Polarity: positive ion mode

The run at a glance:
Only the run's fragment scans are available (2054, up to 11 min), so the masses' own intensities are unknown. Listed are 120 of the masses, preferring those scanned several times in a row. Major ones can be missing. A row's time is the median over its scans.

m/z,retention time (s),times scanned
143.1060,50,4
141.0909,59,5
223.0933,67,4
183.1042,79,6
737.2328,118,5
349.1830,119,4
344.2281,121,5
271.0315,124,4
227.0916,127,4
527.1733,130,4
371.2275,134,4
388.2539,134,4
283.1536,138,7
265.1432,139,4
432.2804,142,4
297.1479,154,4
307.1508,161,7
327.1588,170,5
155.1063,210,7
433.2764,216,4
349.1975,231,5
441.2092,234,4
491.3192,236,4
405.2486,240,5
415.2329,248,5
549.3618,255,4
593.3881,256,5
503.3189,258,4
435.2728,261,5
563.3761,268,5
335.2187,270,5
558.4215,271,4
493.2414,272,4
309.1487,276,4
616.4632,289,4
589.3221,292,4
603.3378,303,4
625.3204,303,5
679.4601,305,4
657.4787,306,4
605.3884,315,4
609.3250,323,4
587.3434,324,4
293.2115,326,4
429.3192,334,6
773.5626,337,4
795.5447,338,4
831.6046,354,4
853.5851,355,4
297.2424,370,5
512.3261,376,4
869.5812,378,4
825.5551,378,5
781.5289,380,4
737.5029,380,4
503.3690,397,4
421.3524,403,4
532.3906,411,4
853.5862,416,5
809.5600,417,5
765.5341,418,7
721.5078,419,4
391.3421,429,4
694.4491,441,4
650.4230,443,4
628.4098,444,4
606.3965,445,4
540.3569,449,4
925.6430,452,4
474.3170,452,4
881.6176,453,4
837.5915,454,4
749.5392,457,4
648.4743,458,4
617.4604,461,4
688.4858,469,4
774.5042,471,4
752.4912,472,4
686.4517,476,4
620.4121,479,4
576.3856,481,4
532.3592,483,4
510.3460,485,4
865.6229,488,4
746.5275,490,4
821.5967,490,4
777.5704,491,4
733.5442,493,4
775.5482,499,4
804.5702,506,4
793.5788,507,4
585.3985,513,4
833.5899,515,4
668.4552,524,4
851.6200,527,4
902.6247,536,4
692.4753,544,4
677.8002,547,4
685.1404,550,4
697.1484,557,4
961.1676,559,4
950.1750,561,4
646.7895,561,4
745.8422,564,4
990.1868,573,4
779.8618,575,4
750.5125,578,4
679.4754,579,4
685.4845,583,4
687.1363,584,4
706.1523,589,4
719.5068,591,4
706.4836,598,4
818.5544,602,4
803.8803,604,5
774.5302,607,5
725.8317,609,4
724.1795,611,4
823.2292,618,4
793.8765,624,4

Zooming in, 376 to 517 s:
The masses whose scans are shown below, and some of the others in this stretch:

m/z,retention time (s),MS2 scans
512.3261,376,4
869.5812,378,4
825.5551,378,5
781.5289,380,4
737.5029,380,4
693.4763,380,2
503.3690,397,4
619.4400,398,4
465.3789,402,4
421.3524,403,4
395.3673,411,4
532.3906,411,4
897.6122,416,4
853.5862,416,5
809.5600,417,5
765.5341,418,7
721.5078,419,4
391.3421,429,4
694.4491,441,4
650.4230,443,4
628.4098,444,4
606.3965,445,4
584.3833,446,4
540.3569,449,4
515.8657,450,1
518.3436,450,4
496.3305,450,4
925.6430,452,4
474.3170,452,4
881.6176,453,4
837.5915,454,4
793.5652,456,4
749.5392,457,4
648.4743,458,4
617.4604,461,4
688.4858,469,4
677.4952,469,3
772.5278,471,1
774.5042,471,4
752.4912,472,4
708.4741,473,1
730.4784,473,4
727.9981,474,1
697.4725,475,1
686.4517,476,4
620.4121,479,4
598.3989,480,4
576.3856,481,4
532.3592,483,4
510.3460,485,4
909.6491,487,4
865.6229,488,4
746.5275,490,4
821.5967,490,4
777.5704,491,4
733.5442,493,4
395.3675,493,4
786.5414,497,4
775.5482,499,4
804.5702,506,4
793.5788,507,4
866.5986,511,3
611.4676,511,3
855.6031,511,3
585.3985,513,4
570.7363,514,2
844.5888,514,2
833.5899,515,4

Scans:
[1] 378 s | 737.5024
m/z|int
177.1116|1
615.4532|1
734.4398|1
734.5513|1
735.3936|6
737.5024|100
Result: The ion is C36H74NaO13+. Another ion of the same compound would help confirm this.

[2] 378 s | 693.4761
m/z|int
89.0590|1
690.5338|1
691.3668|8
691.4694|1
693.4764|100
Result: Best ion formula, uncertain: C34H70NaO12+. Another ion of the same compound would help confirm this.

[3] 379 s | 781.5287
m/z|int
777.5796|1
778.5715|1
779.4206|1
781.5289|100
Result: Best ion formula, uncertain: C38H78NaO14+. Another ion of the same compound would help confirm this.

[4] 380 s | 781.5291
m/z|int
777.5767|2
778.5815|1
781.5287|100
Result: Best ion formula, uncertain: C38H78NaO14+. Another ion of the same compound would help confirm this.

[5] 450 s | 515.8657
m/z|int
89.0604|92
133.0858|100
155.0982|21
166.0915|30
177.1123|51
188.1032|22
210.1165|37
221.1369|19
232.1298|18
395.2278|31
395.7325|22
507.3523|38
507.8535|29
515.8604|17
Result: Fragments with one fitting formula: 133.0858 C6H13O3+. Possible markers: 133.0858 (polyethylene glycol unit).

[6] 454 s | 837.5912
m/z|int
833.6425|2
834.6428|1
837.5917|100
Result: Best ion formula, uncertain: C42H86NaO14+. Another ion of the same compound would help confirm this.

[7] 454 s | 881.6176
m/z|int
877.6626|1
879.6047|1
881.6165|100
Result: Best ion formula, uncertain: C44H90NaO15+. Another ion of the same compound would help confirm this.

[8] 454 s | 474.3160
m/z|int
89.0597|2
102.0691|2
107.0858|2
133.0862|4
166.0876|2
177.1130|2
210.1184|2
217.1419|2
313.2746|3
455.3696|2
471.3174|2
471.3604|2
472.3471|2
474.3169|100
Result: Fragments with one fitting formula: 133.0862 C6H13O3+, 107.0858 C8H11+, 89.0597 C4H9O2+. Possible markers: 133.0862 (polyethylene glycol unit), 89.0597 (polyethylene glycol unit).

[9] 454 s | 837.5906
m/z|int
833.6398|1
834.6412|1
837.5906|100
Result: Best ion formula, uncertain: C42H86NaO14+. Another ion of the same compound would help confirm this.

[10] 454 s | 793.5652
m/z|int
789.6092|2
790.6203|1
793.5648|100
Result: Best ion formula, uncertain: C40H82NaO13+. Another ion of the same compound would help confirm this.

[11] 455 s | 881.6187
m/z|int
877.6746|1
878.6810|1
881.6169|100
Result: Best ion formula, uncertain: C44H90NaO15+. Another ion of the same compound would help confirm this.

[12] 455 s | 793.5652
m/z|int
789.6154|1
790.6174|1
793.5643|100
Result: Best ion formula, uncertain: C40H82NaO13+. Another ion of the same compound would help confirm this.

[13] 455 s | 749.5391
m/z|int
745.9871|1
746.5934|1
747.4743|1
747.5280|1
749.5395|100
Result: Best ion formula, uncertain: C38H78NaO12+. Another ion of the same compound would help confirm this.

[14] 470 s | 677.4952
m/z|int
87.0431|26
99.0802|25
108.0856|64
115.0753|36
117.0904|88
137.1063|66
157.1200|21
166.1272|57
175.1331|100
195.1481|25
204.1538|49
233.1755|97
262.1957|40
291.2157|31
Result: Fragments with one fitting formula: 115.0753 C6H11O2+, 99.0802 C6H11O+.

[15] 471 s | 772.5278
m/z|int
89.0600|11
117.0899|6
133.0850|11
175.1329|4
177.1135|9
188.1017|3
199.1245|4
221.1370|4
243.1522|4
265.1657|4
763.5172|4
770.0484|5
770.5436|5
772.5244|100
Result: Fragments with one fitting formula: 89.0600 C4H9O2+. Possible markers: 89.0600 (polyethylene glycol unit).

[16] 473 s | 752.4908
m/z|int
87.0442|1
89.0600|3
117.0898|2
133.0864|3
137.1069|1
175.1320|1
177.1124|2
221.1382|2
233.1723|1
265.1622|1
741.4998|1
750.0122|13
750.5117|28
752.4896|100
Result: Fragments with one fitting formula: 133.0864 C6H13O3+, 89.0600 C4H9O2+.

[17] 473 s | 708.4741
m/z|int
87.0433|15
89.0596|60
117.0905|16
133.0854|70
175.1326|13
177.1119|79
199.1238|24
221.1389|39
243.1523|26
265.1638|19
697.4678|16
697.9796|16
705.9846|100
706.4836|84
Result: Best ion formula, uncertain: C32H70NO15+.
Peaks:
87.0433: C4H7O2+
89.0596: C4H9O2+
117.0905: C6H13O2+
133.0854: C6H13O3+
175.1326: C9H19O3+
177.1119: C8H17O4+
221.1389: C10H21O5+
265.1638: C12H25O6+
Candidates for C32H66O15 [M+NH4]+, with the chance of each:
CCCCOCCOCCOCCOCCOCCOCCOCCOCCOCCOCCOCCOCCOCCOCCO 0.16
CC(CO)OCC(C)OCC(C)OCC(C)OCCOCCOCCOCCOCCOCCOCCOCCOCCOCCO (in silico) 0.04
other 0.80

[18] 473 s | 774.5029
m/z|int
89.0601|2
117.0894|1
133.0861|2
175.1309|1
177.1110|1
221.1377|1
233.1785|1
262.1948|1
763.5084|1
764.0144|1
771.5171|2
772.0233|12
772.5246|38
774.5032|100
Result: Fragments with one fitting formula: 133.0861 C6H13O3+, 89.0601 C4H9O2+.

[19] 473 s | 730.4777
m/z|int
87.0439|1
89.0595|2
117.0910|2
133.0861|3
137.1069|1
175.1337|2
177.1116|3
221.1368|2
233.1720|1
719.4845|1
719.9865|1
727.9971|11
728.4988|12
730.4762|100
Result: Fragments with one fitting formula: 137.1069 C8H13N2+, 133.0861 C6H13O3+, 117.0910 C6H13O2+, 89.0595 C4H9O2+, 87.0439 C4H7O2+. Possible markers: 133.0861 (polyethylene glycol unit), 89.0595 (polyethylene glycol unit).

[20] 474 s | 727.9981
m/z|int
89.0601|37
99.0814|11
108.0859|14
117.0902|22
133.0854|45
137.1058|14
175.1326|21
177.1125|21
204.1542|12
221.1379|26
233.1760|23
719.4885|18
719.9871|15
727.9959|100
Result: Fragments with one fitting formula: 89.0601 C4H9O2+. Possible markers: 89.0601 (polyethylene glycol unit).

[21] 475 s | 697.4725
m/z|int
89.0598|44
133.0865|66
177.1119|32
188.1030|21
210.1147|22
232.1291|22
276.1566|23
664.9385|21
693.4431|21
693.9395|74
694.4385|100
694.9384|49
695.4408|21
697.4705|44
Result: Fragments with one fitting formula: 89.0598 C4H9O2+. Possible markers: 89.0598 (polyethylene glycol unit).

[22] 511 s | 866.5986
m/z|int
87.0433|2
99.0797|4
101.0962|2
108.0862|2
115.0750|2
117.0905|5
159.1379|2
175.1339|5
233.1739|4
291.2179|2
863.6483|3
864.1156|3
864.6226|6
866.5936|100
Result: Fragments with one fitting formula: 159.1379 C9H19O2+, 115.0750 C6H11O2+, 101.0962 C6H13O+, 87.0433 C4H7O2+.

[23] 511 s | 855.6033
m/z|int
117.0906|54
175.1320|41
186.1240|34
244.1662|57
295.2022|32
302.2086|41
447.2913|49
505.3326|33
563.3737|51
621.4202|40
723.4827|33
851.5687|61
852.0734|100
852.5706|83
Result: No annotation.

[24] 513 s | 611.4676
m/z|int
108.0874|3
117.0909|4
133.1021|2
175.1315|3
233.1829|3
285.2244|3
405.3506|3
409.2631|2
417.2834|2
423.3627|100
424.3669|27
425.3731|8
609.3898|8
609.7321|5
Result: Best ion formula, uncertain: C39H63O5+. This scan alone may not settle the call.
Peaks:
423.3627: C30H47O+ (C9H16O4 lost)

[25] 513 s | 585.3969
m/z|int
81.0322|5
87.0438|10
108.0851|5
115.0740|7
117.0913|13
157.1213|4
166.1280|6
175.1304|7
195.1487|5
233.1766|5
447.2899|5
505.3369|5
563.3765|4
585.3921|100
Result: Fragments with one fitting formula: 117.0913 C6H13O2+, 87.0438 C4H7O2+.

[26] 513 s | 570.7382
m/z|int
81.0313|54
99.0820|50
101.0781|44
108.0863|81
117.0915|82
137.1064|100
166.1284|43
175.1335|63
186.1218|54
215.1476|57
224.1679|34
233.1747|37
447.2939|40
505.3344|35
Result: Fragments with one fitting formula: 137.1064 C8H13N2+, 117.0915 C6H13O2+.

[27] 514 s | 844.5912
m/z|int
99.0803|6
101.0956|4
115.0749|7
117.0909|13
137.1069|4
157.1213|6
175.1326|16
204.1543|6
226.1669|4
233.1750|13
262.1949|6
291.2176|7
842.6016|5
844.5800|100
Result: Fragments with one fitting formula: 137.1069 C8H13N2+, 117.0909 C6H13O2+, 99.0803 C6H11O+.

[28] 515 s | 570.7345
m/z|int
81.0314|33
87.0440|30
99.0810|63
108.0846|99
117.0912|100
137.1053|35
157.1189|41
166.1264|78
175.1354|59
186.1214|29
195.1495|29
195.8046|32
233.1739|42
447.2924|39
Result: Fragments with one fitting formula: 117.0912 C6H13O2+, 99.0810 C6H11O+, 87.0440 C4H7O2+.

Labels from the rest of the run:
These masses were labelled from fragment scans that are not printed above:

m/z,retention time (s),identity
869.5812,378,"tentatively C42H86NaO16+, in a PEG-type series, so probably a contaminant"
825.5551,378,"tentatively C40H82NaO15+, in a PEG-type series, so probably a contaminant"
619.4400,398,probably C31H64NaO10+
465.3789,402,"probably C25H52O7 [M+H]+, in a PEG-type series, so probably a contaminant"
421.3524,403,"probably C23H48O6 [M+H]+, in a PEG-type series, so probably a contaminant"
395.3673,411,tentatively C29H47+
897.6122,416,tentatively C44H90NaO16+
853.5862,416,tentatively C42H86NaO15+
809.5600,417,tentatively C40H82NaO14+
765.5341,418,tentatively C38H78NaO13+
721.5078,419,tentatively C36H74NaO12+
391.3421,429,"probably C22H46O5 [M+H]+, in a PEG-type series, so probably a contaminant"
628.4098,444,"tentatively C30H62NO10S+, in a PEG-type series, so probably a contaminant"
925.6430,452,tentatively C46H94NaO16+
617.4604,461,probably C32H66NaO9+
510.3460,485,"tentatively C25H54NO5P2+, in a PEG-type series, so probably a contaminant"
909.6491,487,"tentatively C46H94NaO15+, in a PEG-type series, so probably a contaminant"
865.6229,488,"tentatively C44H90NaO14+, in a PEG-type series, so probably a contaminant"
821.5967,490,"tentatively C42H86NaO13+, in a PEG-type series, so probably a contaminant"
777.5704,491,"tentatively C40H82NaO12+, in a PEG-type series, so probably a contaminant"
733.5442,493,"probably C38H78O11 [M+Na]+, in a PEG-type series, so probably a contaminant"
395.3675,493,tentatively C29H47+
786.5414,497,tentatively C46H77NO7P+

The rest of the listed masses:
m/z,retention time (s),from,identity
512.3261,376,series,"probably a PEG-type polymer or detergent, in a series with steps of C2H4O"
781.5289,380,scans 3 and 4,"tentatively C38H78NaO14+, in a PEG-type series, so probably a contaminant"
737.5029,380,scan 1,"probably C36H74NaO13+, in a PEG-type series, so probably a contaminant"
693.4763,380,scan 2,"tentatively C34H70NaO12+, in a PEG-type series, so probably a contaminant"
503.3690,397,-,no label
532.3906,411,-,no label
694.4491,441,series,"probably a PEG-type polymer or detergent, in a series with steps of C2H4O"
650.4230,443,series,"probably a PEG-type polymer or detergent, in a series with steps of C2H4O"
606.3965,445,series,"probably a PEG-type polymer or detergent, in a series with steps of C2H4O"
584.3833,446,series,"probably a PEG-type polymer or detergent, in a series with steps of C2H4O"
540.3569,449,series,"probably a PEG-type polymer or detergent, in a series with steps of C2H4O"
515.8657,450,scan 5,no label
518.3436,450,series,"probably a PEG-type polymer or detergent, in a series with steps of C2H4O"
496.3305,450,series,"probably a PEG-type polymer or detergent, in a series with steps of C2H4O"
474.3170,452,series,"probably a PEG-type polymer or detergent, in a series with steps of C2H4O"
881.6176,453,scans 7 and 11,tentatively C44H90NaO15+
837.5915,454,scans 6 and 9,tentatively C42H86NaO14+
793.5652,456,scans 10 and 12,tentatively C40H82NaO13+
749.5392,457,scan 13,tentatively C38H78NaO12+
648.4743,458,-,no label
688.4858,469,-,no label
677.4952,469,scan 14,no label
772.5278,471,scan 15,no label
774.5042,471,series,"probably a PEG-type polymer or detergent, in a series with steps of C2H4O"
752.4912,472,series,"probably a PEG-type polymer or detergent, in a series with steps of C2H4O"
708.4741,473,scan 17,tentatively C32H70NO15+
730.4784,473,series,"probably a PEG-type polymer or detergent, in a series with steps of C2H4O"
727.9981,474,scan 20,no label
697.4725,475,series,"probably a PEG-type polymer or detergent, in a series with steps of C2H4O"
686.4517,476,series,"probably a PEG-type polymer or detergent, in a series with steps of C2H4O"
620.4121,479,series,"probably a PEG-type polymer or detergent, in a series with steps of C2H4O"
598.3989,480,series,"probably a PEG-type polymer or detergent, in a series with steps of C2H4O"
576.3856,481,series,"probably a PEG-type polymer or detergent, in a series with steps of C2H4O"
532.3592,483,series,"probably a PEG-type polymer or detergent, in a series with steps of C2H4O"
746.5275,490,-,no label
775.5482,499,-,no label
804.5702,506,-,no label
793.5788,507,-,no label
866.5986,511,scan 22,no label
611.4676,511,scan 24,tentatively C39H63O5+
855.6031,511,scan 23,no label
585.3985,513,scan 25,no label
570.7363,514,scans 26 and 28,no label
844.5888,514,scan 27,no label
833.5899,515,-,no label